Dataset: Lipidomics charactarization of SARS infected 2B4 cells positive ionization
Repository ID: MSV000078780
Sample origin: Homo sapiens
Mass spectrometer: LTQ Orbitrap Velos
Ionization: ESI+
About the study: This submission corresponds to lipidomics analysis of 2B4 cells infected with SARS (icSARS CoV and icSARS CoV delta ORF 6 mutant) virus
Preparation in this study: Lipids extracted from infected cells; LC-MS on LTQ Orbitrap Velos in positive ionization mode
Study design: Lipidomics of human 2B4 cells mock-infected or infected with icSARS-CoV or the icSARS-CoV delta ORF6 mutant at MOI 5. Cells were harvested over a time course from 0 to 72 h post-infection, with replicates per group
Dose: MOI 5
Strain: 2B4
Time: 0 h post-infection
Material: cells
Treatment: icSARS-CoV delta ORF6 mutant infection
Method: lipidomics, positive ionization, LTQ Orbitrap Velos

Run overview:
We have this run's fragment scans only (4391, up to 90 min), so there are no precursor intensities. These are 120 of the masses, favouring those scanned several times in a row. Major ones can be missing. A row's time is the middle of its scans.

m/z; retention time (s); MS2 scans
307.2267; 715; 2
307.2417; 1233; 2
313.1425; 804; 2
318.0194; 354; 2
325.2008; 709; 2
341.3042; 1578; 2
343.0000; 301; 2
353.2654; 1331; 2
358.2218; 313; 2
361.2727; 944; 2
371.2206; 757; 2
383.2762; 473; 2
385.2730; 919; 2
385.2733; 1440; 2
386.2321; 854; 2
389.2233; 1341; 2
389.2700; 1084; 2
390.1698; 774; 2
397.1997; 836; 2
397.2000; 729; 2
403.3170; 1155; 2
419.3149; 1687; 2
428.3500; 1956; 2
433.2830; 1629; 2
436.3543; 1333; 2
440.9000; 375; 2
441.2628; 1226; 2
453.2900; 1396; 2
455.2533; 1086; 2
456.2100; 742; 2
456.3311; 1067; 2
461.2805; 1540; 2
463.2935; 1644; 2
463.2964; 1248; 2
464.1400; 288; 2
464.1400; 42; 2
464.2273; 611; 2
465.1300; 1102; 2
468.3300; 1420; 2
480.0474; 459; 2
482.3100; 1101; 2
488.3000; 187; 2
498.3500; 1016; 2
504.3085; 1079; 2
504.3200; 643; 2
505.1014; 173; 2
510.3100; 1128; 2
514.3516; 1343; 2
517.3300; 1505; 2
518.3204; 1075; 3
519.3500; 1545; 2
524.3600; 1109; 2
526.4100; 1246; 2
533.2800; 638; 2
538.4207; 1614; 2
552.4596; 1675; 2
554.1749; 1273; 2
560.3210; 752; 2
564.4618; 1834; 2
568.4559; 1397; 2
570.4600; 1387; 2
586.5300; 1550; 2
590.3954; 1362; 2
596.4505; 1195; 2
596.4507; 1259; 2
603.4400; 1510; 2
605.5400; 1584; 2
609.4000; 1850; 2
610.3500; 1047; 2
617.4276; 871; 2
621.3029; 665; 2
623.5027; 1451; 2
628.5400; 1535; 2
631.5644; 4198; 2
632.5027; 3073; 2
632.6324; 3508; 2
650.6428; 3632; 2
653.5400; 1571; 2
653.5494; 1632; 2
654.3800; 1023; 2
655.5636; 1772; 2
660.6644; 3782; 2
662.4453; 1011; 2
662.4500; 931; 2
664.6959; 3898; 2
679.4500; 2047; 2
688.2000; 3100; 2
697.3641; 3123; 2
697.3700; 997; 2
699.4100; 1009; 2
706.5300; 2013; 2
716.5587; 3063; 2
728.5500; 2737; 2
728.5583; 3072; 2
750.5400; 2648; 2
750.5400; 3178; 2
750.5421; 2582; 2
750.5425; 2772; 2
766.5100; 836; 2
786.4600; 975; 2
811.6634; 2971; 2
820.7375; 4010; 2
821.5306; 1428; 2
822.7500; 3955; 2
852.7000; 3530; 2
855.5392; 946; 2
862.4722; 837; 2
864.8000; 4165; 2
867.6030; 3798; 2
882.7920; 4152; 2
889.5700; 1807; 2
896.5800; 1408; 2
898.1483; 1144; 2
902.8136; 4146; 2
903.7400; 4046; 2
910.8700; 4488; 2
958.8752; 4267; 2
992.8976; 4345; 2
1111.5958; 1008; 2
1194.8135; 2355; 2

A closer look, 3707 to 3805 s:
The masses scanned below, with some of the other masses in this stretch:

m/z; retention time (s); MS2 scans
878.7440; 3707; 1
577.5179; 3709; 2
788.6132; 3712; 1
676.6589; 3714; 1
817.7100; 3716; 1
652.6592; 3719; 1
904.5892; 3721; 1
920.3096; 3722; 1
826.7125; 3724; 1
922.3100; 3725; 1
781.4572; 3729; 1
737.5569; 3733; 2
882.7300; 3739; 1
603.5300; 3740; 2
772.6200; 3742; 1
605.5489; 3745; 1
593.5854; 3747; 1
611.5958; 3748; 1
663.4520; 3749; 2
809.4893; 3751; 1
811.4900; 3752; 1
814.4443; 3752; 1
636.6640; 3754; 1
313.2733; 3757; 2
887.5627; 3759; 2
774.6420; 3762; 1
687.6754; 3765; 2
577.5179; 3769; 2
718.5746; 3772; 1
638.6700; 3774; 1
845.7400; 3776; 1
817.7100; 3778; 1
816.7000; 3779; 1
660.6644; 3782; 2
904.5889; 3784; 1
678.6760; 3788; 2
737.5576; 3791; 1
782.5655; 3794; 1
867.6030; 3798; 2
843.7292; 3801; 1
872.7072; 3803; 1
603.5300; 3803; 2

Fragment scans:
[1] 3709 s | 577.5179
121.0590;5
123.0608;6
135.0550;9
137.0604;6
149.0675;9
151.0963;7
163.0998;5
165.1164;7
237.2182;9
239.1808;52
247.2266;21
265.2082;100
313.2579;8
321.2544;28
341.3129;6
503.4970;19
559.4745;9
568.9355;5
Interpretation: Ion formula probably C37H69O4+. A better scan would help confirm this.

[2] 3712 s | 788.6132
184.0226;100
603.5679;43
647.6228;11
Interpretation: Composition C44H87NO8P+; not identified further. A better scan would help confirm this.

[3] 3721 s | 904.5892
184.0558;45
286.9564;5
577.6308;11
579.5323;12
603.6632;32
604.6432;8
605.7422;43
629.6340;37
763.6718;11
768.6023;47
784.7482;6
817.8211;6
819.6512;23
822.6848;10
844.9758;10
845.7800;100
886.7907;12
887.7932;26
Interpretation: Ion formula probably C47H87NO13P+. A better scan would help confirm this. Much of the strong signal is not assigned to this ion.

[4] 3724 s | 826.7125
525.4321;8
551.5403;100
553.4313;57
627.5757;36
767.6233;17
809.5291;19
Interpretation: Composition C49H96NO8+; not identified further. Estimated probability 0.93. Class: Glycerolipids. A better scan would help confirm this.
Peaks:
  553.4313 C32H59NO6+•
  551.5403 C36H71O3+

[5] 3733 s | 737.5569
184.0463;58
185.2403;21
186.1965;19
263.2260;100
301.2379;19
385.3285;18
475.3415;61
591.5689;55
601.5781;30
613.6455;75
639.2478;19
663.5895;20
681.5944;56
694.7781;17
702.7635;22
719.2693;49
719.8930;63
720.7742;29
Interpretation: Ion formula probably C42H78N2O6P+. A better scan would help confirm this.

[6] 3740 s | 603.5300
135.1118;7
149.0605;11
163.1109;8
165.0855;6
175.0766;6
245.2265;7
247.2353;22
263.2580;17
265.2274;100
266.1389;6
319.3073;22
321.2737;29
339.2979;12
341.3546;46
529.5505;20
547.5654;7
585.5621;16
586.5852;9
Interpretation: Composition C39H71O4+; not identified further. A better scan would help confirm this. Much of the strong signal is not assigned to this ion.

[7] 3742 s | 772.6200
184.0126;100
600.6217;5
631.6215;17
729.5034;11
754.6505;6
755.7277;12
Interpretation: Tentatively the lipid PC 36:0 (C44H88NO8P, [M+H-H2O]+). Estimated probability 0.55.

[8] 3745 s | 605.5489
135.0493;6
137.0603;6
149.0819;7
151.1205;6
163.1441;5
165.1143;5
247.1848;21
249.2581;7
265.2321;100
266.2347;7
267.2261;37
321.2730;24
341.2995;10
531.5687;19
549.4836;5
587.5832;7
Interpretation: Composition C39H73O4+; not identified further. A better scan would help confirm this. Much of the strong signal is not assigned to this ion.

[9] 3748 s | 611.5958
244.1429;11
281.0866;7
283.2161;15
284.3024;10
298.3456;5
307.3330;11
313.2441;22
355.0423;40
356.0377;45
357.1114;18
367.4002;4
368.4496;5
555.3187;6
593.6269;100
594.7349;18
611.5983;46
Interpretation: Ion formula probably C39H79O4+. A better scan would help confirm this. Much of the strong signal is not assigned to this ion.

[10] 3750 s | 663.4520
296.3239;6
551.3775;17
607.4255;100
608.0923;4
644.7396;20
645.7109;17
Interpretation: [M+H]+ of C42H63O4P; a weak lead is Tris(2,4-di-tert-butylphenyl)phosphate, CC(C)(C)c1ccc(OP(=O)(Oc2ccc(C(C)(C)C)cc2C(C)(C)C)Oc2ccc(C(C)(C)C)cc2C(C)(C)C)c(C(C)(C)C)c1 or something close to it. A better scan would help confirm this. Estimated probability 0.66.
Peaks:
  607.4255 C39H60O3P+ loss of C3H4O
Structure candidates for C42H63O4P [M+H]+, most likely first:
  Tris(2,4-di-tert-butylphenyl)phosphate, CC(C)(C)c1ccc(OP(=O)(Oc2ccc(C(C)(C)C)cc2C(C)(C)C)Oc2ccc(C(C)(C)C)cc2C(C)(C)C)c(C(C)(C)C)c1, p=0.28
  tris(2,5-ditert-butylphenyl) phosphate, CC(C)(C)c1ccc(C(C)(C)C)c(OP(=O)(Oc2cc(C(C)(C)C)ccc2C(C)(C)C)Oc2cc(C(C)(C)C)ccc2C(C)(C)C)c1, p=0.03
  not listed, p=0.69

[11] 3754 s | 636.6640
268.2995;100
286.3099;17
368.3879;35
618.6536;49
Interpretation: [M+H]+ of C42H85NO2; a weak lead is N-[(2S,3R)-3-hydroxyoctadecan-2-yl]tetracosanamide, CCCCCCCCCCCCCCCCCCCCCCCC(=O)NC(C)C(O)CCCCCCCCCCCCCCC or something close to it. Estimated probability 0.53.
Peaks:
  618.6536 C42H84NO+ loss of H2O
  368.3879 C24H50NO+
  286.3099 C18H40NO+
  268.2995 C18H38N+

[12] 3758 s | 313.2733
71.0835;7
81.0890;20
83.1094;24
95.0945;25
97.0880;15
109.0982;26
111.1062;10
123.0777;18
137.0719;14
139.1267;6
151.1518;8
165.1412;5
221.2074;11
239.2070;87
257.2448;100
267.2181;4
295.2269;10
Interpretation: Composition C19H37O3+; not identified further. A better scan would help confirm this. Much of the strong signal is not assigned to this ion.

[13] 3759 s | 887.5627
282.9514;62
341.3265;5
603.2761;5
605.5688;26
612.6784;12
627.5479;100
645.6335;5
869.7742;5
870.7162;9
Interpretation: Composition C45H85NaO13P+; not identified further. A better scan would help confirm this.

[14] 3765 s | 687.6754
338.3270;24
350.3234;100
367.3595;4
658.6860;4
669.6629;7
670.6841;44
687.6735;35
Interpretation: Ion formula probably C45H87N2O2+. A better scan would help confirm this. Much of the strong signal is not assigned to this ion.

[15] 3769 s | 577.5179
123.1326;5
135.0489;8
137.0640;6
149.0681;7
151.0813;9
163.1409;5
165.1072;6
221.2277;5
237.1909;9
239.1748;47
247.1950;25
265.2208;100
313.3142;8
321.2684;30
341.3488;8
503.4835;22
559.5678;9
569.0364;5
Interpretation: Ion formula probably C37H69O4+. A better scan would help confirm this. Much of the strong signal is not assigned to this ion.

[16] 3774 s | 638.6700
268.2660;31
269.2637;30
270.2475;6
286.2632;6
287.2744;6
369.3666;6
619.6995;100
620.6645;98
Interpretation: Likely inorganic or metal-containing ion. Estimated probability 0.80.

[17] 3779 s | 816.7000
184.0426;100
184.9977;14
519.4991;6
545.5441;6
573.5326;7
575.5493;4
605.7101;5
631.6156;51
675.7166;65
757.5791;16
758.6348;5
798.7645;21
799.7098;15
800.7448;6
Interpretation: Ion formula probably C47H96N2O6P+. The selected precursor is its M+1 isotope peak. Estimated probability 0.52.

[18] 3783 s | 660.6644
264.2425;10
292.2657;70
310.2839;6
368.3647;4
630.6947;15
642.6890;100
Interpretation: Composition C44H86NO2+; not identified further. A better scan would help confirm this. Much of the strong signal is not assigned to this ion.

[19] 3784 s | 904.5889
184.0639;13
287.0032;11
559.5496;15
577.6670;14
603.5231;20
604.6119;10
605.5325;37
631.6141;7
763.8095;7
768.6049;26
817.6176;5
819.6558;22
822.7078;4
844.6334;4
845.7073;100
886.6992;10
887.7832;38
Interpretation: Ion formula probably C47H87NO13P+.

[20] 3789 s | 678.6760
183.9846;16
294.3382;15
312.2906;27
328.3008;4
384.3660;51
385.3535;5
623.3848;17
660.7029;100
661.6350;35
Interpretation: Ion formula probably C44H88NO3+. A better scan would help confirm this.

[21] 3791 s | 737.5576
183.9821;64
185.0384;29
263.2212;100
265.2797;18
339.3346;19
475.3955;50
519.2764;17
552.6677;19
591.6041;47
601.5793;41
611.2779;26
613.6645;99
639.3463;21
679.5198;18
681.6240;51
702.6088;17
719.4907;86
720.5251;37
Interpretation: Ion formula probably C42H78N2O6P+. A better scan would help confirm this.

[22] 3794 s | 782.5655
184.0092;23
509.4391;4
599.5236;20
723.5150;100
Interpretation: Probably PC 34:1, C42H82NO8P, as [M+Na]+. A better scan would help confirm this. Estimated probability 0.84.

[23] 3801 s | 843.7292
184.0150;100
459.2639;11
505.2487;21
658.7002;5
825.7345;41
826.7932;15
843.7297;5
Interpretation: Tentatively the lipid SM 44:1;O2 (C49H99N2O6P, [M+H]+). A better scan would help confirm this. Estimated probability 0.67.
Peaks:
  843.7297 precursor
  184.0150 C7H7NO3P+

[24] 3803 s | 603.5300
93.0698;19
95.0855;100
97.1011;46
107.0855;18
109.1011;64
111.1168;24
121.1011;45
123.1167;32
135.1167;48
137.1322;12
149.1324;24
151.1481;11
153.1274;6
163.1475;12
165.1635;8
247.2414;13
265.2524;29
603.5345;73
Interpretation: Likely formula C39H72O5 ([M+H-H2O]+, ion C39H71O4+). Estimated probability 0.90. Class: Glycerolipids.
Peaks:
  603.5345 precursor
  265.2524 C18H33O+
  247.2414 C18H31+
  165.1635 C12H21+
  163.1475 C12H19+
  153.1274 C10H17O+
  151.1481 C11H19+
  149.1324 C11H17+
  137.1322 C10H17+
  135.1167 C10H15+
  123.1167 C9H15+
  121.1011 C9H13+
  111.1168 C8H15+
  109.1011 C8H13+
  107.0855 C8H11+
  97.1011 C7H13+
  95.0855 C7H11+
  93.0698 C7H9+

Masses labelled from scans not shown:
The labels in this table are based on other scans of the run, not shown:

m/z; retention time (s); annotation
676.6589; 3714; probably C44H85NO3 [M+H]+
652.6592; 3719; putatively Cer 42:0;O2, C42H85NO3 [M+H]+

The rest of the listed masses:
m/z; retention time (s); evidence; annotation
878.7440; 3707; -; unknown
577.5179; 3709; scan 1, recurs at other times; tentatively C37H69O4+ (perhaps background, or a peak's tail)
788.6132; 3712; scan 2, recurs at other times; probably C44H87NO8P+ (perhaps background, or a peak's tail)
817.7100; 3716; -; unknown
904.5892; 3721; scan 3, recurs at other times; tentatively C47H87NO13P+ (the spectrum may be mixed) (perhaps background, or a peak's tail)
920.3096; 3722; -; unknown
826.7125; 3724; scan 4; probably C49H96NO8+
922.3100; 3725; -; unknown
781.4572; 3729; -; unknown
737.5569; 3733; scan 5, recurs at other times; tentatively C42H78N2O6P+ (perhaps background, or a peak's tail)
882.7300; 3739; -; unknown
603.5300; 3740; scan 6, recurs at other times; probably C39H71O4+ (the spectrum may be mixed) (perhaps background, or a peak's tail)
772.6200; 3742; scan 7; tentatively PC 36:0, C44H88NO8P [M+H-H2O]+
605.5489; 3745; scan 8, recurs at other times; probably C39H73O4+ (the spectrum may be mixed) (perhaps background, or a peak's tail)
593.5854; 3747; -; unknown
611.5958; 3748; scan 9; tentatively C39H79O4+ (the spectrum may be mixed)
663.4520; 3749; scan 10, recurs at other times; tentatively Tris(2,4-di-tert-butylphenyl)phosphate or an isomer, C42H63O4P [M+H]+, usually a lab contaminant (perhaps background, or a peak's tail)
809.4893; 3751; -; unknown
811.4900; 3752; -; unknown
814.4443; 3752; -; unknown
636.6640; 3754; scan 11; tentatively N-[(2S,3R)-3-hydroxyoctadecan-2-yl]tetracosanamide or an isomer, C42H85NO2 [M+H]+
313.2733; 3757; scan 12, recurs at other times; probably C19H37O3+ (the spectrum may be mixed) (perhaps background, or a peak's tail)
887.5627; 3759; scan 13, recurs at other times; probably C45H85NaO13P+ (perhaps background, or a peak's tail)
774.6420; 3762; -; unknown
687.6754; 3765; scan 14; tentatively C45H87N2O2+ (the spectrum may be mixed)
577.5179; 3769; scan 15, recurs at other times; tentatively C37H69O4+ (the spectrum may be mixed) (perhaps background, or a peak's tail)
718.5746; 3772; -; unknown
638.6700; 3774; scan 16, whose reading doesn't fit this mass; unknown
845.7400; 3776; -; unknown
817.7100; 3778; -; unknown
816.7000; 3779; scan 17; perhaps an isotope peak of C47H96N2O6P+
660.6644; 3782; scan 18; probably C44H86NO2+ (the spectrum may be mixed)
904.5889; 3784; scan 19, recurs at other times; tentatively C47H87NO13P+ (perhaps background, or a peak's tail)
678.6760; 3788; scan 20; tentatively C44H88NO3+
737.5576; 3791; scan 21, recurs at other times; tentatively C42H78N2O6P+ (perhaps background, or a peak's tail)
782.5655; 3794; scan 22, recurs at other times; likely PC 34:1, C42H82NO8P [M+Na]+ (perhaps background, or a peak's tail)
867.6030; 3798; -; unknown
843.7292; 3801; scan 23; tentatively SM 44:1;O2, C49H99N2O6P [M+H]+
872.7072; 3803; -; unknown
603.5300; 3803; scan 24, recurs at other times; probably C39H72O5 [M+H-H2O]+ (perhaps background, or a peak's tail)